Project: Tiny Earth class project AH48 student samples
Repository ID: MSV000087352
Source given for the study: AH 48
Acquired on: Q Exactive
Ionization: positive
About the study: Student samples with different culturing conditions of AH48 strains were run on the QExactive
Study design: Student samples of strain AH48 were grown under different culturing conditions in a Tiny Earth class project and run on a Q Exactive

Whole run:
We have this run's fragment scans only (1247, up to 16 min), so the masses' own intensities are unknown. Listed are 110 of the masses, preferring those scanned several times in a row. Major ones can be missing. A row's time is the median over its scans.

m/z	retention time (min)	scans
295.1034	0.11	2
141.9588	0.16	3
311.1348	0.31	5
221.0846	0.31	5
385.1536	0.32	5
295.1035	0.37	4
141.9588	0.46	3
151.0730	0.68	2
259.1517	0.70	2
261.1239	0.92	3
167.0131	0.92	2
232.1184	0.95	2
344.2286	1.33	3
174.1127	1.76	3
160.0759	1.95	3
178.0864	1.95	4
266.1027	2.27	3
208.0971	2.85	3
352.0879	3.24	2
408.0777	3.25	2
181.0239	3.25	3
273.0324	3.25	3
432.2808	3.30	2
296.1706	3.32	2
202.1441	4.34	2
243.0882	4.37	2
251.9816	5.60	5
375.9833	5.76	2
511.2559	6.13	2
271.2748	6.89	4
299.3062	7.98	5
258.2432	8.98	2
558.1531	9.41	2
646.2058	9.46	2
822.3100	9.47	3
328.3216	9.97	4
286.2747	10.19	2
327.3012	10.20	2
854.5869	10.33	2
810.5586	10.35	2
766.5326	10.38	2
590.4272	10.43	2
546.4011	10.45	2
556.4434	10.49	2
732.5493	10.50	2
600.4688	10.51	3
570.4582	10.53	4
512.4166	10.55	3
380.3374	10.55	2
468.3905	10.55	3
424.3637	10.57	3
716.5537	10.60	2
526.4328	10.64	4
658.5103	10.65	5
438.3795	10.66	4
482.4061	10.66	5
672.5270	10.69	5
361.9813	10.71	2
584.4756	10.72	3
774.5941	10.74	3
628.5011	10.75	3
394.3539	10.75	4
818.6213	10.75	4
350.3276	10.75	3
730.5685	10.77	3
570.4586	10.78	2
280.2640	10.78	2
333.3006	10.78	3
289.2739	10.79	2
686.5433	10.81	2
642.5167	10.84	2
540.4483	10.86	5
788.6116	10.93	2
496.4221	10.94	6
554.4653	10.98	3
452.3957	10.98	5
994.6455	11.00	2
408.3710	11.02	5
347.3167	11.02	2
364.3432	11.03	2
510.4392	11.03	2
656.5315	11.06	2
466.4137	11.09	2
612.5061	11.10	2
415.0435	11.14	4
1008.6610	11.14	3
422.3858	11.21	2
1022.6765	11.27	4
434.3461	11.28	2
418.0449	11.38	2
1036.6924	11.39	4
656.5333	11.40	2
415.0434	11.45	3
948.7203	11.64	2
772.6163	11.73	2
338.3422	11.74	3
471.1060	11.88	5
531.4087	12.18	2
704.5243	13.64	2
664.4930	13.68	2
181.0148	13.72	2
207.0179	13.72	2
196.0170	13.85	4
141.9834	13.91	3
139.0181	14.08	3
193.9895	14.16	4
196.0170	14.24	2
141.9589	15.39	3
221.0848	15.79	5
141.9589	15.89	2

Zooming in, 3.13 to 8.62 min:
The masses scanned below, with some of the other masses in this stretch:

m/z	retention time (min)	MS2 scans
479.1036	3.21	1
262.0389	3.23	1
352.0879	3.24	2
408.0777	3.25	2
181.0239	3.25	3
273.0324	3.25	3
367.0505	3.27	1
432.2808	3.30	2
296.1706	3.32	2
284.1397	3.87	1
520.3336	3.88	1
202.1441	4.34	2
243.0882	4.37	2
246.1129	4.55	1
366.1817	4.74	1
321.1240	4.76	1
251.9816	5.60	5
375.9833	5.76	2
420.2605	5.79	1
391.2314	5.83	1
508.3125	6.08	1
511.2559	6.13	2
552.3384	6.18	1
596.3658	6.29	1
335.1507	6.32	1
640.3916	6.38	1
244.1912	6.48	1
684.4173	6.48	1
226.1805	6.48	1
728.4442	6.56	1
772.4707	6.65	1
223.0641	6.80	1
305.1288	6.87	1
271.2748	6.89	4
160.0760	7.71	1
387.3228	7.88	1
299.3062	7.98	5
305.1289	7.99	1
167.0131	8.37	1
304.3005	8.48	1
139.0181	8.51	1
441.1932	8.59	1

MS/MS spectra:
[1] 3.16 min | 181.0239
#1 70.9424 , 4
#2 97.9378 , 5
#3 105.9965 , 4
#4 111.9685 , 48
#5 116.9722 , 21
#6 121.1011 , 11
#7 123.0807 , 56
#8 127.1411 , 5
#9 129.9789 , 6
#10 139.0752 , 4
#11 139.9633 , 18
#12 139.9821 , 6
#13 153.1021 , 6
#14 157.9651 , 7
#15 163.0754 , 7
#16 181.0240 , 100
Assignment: Likely inorganic or metal-containing ion.

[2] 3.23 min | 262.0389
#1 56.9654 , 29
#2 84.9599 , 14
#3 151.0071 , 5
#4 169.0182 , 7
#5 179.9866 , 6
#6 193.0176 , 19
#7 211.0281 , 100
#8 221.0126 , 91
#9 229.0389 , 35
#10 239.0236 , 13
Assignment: Likely metal adduct ion.

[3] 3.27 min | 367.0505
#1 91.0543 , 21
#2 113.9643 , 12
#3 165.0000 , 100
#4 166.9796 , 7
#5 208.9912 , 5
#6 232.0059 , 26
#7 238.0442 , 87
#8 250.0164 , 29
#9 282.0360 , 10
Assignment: Formula candidates: C17H11N4O4S+ 0.56. Assuming C17H11N4O4S+: fragment formulas: 238.0442 C13H8N3S+, 232.0059 C11H6NO3S+, 208.9912 C9H5O4S+, 165.0000 C8H5O2S+, 113.9643 C3NO2S+.

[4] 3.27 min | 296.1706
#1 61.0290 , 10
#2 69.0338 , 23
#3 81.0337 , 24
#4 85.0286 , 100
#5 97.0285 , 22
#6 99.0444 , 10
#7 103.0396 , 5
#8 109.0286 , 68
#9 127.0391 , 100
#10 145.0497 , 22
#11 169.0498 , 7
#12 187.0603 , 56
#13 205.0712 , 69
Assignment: C12H26NO7+; most likely C12H22O7 as [M+NH4]+. No structure assigned.
Structure candidates for C12H22O7 [M+NH4]+, most likely first: CCCCOC1OC(COC(C)=O)C(O)C(O)C1O (in silico): 12%; none of these: 88%
Peaks: m/z 61.0290 C2H5O2+; m/z 69.0338 C4H5O+; m/z 81.0337 C5H5O+; m/z 85.0286 C4H5O2+; m/z 97.0285 C5H5O2+; m/z 99.0444 C5H7O2+; m/z 103.0396 C4H7O3+; m/z 109.0286 C6H5O2+; m/z 127.0391 C6H7O3+; m/z 145.0497 C6H9O4+

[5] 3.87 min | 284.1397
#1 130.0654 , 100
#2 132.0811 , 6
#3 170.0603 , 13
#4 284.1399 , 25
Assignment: [M+H]+, C16H17N3O2, O=C1NC(Cc2c[nH]c3ccccc23)C(=O)N2CCCC12, cyclo(L-Trp-L-Pro) [level 2].
Peaks: m/z 130.0654 C9H8N+ indolylmethyl (quinolinium); m/z 132.0811 C9H10N+ (piece *Cc1c[nH]c2ccccc12); m/z 170.0603 C11H8NO+; m/z 284.1399 C16H18N3O2+ (precursor)

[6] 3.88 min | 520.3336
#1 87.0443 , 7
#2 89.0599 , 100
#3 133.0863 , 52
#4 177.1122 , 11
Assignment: undecaethylene glycol, C22H46O12, [M+NH4]+, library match (level 2). SMILES OCCOCCOCCOCCOCCOCCOCCOCCOCCOCCOCCO Stereochemistry is not determined. (Organic oxygen compounds > Organooxygen compounds).
Peaks: m/z 87.0443 C4H7O2+; m/z 89.0599 C4H9O2+ (piece *CCOCCO); m/z 133.0863 C6H13O3+ (piece *CCOCCOCCO); m/z 177.1122 C8H17O4+ (piece *CCOCCOCCOCCO)

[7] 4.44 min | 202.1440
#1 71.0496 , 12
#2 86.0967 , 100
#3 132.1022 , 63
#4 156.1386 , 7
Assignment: C10H20NO3+; most likely C10H19NO3 as [M+H]+. No structure assigned. Likely class: Carboxylic acids and derivatives.
Peaks: m/z 71.0496 C4H7O+; m/z 86.0967 C5H12N+; m/z 132.1022 C6H14NO2+ loss of C4H6O; m/z 156.1386 C9H18NO+ loss of CH2O2

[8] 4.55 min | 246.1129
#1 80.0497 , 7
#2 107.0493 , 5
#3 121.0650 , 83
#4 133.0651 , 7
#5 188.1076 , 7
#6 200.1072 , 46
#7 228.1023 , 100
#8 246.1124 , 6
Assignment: Composition C14H16NO3+; not identified further.
Peaks: m/z 80.0497 C5H6N+; m/z 107.0493 C7H7O+; m/z 121.0650 C8H9O+; m/z 133.0651 C9H9O+; m/z 188.1076 C12H14NO+ loss of C2H2O2; m/z 200.1072 C13H14NO+ loss of CH2O2; m/z 228.1023 C14H14NO2+ loss of H2O; m/z 246.1124 C14H16NO3+ (precursor)

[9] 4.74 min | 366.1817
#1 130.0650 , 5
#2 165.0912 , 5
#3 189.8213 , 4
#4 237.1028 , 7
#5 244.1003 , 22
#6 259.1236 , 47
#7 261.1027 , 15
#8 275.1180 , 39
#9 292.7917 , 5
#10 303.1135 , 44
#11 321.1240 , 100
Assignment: Tentative composition C21H24N3O3+.
Peaks: m/z 130.0650 C9H8N+; m/z 165.0912 C10H13O2+; m/z 237.1028 C15H13N2O+; m/z 244.1003 C17H12N2+•; m/z 259.1236 C18H15N2+; m/z 261.1027 C17H13N2O+; m/z 275.1180 C18H15N2O+ loss of C3H9NO2; m/z 303.1135 C19H15N2O2+; m/z 321.1240 C19H17N2O3+ loss of C2H7N

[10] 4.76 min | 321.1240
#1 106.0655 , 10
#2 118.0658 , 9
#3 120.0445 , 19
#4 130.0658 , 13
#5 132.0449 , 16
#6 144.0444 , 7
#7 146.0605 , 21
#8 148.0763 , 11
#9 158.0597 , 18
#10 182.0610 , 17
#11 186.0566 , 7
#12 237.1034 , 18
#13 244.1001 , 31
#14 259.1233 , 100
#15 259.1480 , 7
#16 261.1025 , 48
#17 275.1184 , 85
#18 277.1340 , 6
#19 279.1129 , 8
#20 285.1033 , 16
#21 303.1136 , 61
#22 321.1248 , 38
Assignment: Composition C19H17N2O3+; not identified further.
Peaks: m/z 106.0655 C7H8N+; m/z 118.0658 C8H8N+; m/z 120.0445 C7H6NO+; m/z 130.0658 C9H8N+; m/z 132.0449 C8H6NO+; m/z 144.0444 C9H6NO+; m/z 146.0605 C9H8NO+; m/z 148.0763 C9H10NO+; m/z 158.0597 C10H8NO+; m/z 182.0610 C12H8NO+; m/z 237.1034 C15H13N2O+ loss of C4H4O2; m/z 244.1001 C17H12N2+•; m/z 259.1233 C18H15N2+ loss of CH2O3; m/z 261.1025 C17H13N2O+ loss of C2H4O2; m/z 275.1184 C18H15N2O+ loss of CH2O2; m/z 277.1340 C18H17N2O+ loss of CO2; m/z 279.1129 C17H15N2O2+ loss of C2H2O; m/z 285.1033 C19H13N2O+ loss of 2 H2O; m/z 303.1136 C19H15N2O2+ loss of H2O; m/z 321.1248 C19H17N2O3+ (precursor)

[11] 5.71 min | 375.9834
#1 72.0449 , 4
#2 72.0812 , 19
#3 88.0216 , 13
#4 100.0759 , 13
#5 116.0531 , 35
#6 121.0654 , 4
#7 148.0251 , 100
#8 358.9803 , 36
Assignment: No confident match or formula.

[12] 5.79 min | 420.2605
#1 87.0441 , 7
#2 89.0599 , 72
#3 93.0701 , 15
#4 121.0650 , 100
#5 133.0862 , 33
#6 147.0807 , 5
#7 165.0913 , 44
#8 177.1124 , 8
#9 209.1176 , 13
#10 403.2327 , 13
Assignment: [M+NH4]+ of C20H34O8, probably OCCOCCOCCOCCOCCOCCOCCOc1ccccc1. Likely class: Phenol ethers.
Structure candidates for C20H34O8 [M+NH4]+, most likely first: OCCOCCOCCOCCOCCOCCOCCOc1ccccc1: 78%; none of these: 22%
Peaks: m/z 87.0441 C4H7O2+; m/z 89.0599 C4H9O2+ (piece *CCOCCO); m/z 93.0701 C7H9+; m/z 121.0650 C8H9O+ (piece *CCOc1ccccc1); m/z 133.0862 C6H13O3+ (piece *CCOCCOCCO); m/z 147.0807 C10H11O+; m/z 165.0913 C10H13O2+ (piece *CCOCCOc1ccccc1); m/z 177.1124 C8H17O4+ (piece *CCOCCOCCOCCO); m/z 209.1176 C12H17O3+ (piece *CCOCCOCCOc1ccccc1); m/z 403.2327 C20H35O8+ loss of NH3

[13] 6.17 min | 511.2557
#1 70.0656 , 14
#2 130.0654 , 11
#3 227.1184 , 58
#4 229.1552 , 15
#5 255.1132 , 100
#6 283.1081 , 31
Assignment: C27H35N4O6+; most likely C27H34N4O6 as [M+H]+. No structure assigned.
Peaks: m/z 70.0656 C4H8N+; m/z 130.0654 C9H8N+; m/z 227.1184 C14H15N2O+; m/z 229.1552 C11H21N2O3+; m/z 255.1132 C15H15N2O2+; m/z 283.1081 C16H15N2O3+

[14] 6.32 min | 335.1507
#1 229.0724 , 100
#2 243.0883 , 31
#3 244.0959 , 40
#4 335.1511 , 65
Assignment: C19H19N4O2+; most likely C19H18N4O2 as [M+H]+. No structure assigned.
Structure candidates for C19H18N4O2 [M+H]+, most likely first: N-benzyl-7,8-dimethoxy-5H-pyrimido[5,4-b]indol-4-amine, COc1cc2[nH]c3c(NCc4ccccc4)ncnc3c2cc1OC: 17%; COc1cc(C2=NCC(C#N)=C(N)N2)ccc1OCc1ccccc1: 6%; COc1ccc2c(c1)CNc1c(NCc3ccccc3)ncnc1O2: 3%; none of these: 74%
Peaks: m/z 229.0724 C11H9N4O2+; m/z 243.0883 C12H11N4O2+ loss of C7H8; m/z 244.0959 C12H12N4O2+•; m/z 335.1511 C19H19N4O2+ (precursor)

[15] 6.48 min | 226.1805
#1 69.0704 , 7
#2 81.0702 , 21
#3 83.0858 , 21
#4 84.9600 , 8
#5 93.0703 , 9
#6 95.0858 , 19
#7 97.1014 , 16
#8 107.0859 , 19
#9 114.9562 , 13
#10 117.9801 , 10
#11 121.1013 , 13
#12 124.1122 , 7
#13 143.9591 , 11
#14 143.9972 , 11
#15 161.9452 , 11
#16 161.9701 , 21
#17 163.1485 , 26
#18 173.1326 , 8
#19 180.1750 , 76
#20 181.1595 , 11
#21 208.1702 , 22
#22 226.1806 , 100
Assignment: Composition C13H24NO2+; not identified further.
Peaks: m/z 69.0704 C5H9+; m/z 81.0702 C6H9+; m/z 83.0858 C6H11+; m/z 93.0703 C7H9+; m/z 95.0858 C7H11+; m/z 97.1014 C7H13+; m/z 107.0859 C8H11+; m/z 121.1013 C9H13+; m/z 124.1122 C8H14N+; m/z 163.1485 C12H19+ loss of CH5NO2; m/z 173.1326 C13H17+ loss of 2 H2O + NH3; m/z 180.1750 C12H22N+ loss of CH2O2; m/z 181.1595 C12H21O+ loss of CH3NO; m/z 208.1702 C13H22NO+ loss of H2O; m/z 226.1806 C13H24NO2+ (precursor)

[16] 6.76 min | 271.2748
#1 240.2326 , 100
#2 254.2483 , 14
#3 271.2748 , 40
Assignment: C16H35N2O+; most likely C16H34N2O as [M+H]+. No structure assigned.
Peaks: m/z 240.2326 C15H30NO+ loss of CH5N; m/z 254.2483 C16H32NO+ loss of NH3; m/z 271.2748 C16H35N2O+ (precursor)

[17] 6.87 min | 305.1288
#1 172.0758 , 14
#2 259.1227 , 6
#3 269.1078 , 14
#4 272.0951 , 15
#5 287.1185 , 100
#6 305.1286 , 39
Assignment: C19H17N2O2+; most likely C19H16N2O2 as [M+H]+. No structure assigned.
Structure candidates for C19H16N2O2 [M+H]+, most likely first: 3-[3-hydroxy-1-(1H-indol-3-yl)propylidene]-1H-indol-2-one, O=C1Nc2ccccc2C1=C(CCO)c1c[nH]c2ccccc12: 9%; CC1(O)C(=Cc2c[nH]c3ccccc23)C(=O)Nc2ccccc21: 9%; none of these: 82%
Peaks: m/z 172.0758 C11H10NO+; m/z 259.1227 C18H15N2+ loss of CH2O2; m/z 269.1078 C19H13N2+ loss of 2 H2O; m/z 272.0951 C18H12N2O+•; m/z 287.1185 C19H15N2O+ loss of H2O; m/z 305.1286 C19H17N2O2+ (precursor)

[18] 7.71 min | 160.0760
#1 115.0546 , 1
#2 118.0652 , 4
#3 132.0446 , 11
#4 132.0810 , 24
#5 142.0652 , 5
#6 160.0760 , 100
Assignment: Composition C10H10NO+; not identified further.
Peaks: m/z 115.0546 C9H7+ loss of CH3NO; m/z 118.0652 C8H8N+ loss of C2H2O; m/z 132.0446 C8H6NO+ loss of C2H4; m/z 132.0810 C9H10N+ loss of CO; m/z 142.0652 C10H8N+ loss of H2O; m/z 160.0760 C10H10NO+ (precursor)

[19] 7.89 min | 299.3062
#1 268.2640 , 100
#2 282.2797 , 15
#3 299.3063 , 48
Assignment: [M+H]+ of C18H38N2O; a weak lead is N-[3-(methylamino)propyl]tetradecanamide, CCCCCCCCCCCCCC(=O)NCCCNC or something close to it.
Peaks: m/z 268.2640 C17H34NO+ loss of CH5N; m/z 282.2797 C18H36NO+ loss of NH3; m/z 299.3063 C18H39N2O+ (precursor)

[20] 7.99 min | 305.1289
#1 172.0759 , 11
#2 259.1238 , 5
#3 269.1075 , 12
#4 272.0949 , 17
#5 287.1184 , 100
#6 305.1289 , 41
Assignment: C19H17N2O2+; most likely C19H16N2O2 as [M+H]+. No structure assigned.
Structure candidates for C19H16N2O2 [M+H]+, most likely first: 3-[3-hydroxy-1-(1H-indol-3-yl)propylidene]-1H-indol-2-one, O=C1Nc2ccccc2C1=C(CCO)c1c[nH]c2ccccc12: 9%; CC1(O)C(=Cc2c[nH]c3ccccc23)C(=O)Nc2ccccc21: 9%; none of these: 82%
Peaks: m/z 172.0759 C11H10NO+; m/z 259.1238 C18H15N2+ loss of CH2O2; m/z 269.1075 C19H13N2+ loss of 2 H2O; m/z 272.0949 C18H12N2O+•; m/z 287.1184 C19H15N2O+ loss of H2O; m/z 305.1289 C19H17N2O2+ (precursor)

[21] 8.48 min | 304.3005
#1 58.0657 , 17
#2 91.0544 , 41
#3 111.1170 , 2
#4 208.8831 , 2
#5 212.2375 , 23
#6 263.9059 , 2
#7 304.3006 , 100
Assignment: Benzododecinium, CCCCCCCCCCCC[N+](C)(C)Cc1ccccc1 or a close isomer (C21H38N, [M]+).
Peaks: m/z 58.0657 C3H8N+; m/z 91.0544 C7H7+; m/z 111.1170 C8H15+; m/z 212.2375 C14H30N+ loss of C7H8; m/z 304.3006 C21H38N+ (precursor)

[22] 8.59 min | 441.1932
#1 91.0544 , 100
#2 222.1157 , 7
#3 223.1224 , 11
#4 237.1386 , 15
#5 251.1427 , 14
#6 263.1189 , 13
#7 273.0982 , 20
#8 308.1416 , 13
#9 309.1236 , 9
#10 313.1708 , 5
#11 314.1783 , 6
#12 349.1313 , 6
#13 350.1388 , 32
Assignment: Formula candidates: C26H25N4O3+ 0.44.

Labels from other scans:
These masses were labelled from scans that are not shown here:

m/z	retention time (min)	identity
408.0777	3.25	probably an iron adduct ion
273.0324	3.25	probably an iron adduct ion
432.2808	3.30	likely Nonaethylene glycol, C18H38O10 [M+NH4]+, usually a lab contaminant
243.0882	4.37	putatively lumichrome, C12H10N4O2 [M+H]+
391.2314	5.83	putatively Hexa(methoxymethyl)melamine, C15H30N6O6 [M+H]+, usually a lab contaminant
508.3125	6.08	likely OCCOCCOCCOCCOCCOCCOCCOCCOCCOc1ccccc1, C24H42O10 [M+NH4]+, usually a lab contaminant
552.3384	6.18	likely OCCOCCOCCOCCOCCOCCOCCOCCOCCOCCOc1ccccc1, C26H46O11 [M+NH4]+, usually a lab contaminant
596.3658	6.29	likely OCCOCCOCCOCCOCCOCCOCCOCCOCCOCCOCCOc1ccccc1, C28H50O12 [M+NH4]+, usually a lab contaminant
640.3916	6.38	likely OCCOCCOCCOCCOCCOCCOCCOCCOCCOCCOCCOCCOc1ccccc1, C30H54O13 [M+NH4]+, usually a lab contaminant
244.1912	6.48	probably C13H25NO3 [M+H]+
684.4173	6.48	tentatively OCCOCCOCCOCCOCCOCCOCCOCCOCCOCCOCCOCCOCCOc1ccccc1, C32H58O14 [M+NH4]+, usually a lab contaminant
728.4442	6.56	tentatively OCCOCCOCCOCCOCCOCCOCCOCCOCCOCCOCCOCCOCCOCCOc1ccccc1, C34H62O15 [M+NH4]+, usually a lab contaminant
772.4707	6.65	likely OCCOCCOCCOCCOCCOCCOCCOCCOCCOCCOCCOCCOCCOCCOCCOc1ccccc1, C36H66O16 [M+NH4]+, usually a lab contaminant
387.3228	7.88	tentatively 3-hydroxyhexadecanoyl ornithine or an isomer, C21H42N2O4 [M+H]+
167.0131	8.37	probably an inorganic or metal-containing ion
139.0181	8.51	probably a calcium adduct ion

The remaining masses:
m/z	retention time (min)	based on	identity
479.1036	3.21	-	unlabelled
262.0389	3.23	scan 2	probably a metal adduct ion
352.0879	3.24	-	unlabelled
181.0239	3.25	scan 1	probably an inorganic or metal-containing ion
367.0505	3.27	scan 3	unlabelled
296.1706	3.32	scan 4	probably C12H22O7 [M+NH4]+
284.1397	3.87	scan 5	putatively cyclo(L-Trp-L-Pro), C16H17N3O2 [M+H]+
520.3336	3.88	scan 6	putatively undecaethylene glycol, C22H46O12 [M+NH4]+, usually a lab contaminant
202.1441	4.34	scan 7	probably C10H19NO3 [M+H]+
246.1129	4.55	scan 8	C14H16NO3+
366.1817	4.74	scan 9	tentatively C21H24N3O3+
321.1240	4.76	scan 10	C19H17N2O3+
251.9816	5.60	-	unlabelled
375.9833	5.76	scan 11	unlabelled
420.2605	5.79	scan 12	likely OCCOCCOCCOCCOCCOCCOCCOc1ccccc1, C20H34O8 [M+NH4]+, usually a lab contaminant
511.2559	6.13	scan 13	probably C27H34N4O6 [M+H]+
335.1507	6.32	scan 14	probably C19H18N4O2 [M+H]+
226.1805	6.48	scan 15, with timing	probably [M+H-H2O]+ of the molecule that gives 244.1912 (C13H25NO3)
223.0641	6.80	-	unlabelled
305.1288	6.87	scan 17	probably C19H16N2O2 [M+H]+
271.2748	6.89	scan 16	probably C16H34N2O [M+H]+
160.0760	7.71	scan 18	C10H10NO+
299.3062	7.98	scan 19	tentatively N-[3-(methylamino)propyl]tetradecanamide or an isomer, C18H38N2O [M+H]+, usually a lab contaminant
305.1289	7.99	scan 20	probably C19H16N2O2 [M+H]+
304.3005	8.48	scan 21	Benzododecinium or an isomer, C21H38N [M]+, usually a lab contaminant
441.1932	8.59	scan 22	unlabelled

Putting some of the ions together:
- At 6.48 min, 2 masses probably come from one molecule, C13H25NO3: 244.1912 [M+H]+ and 226.1805 [M+H-H2O]+.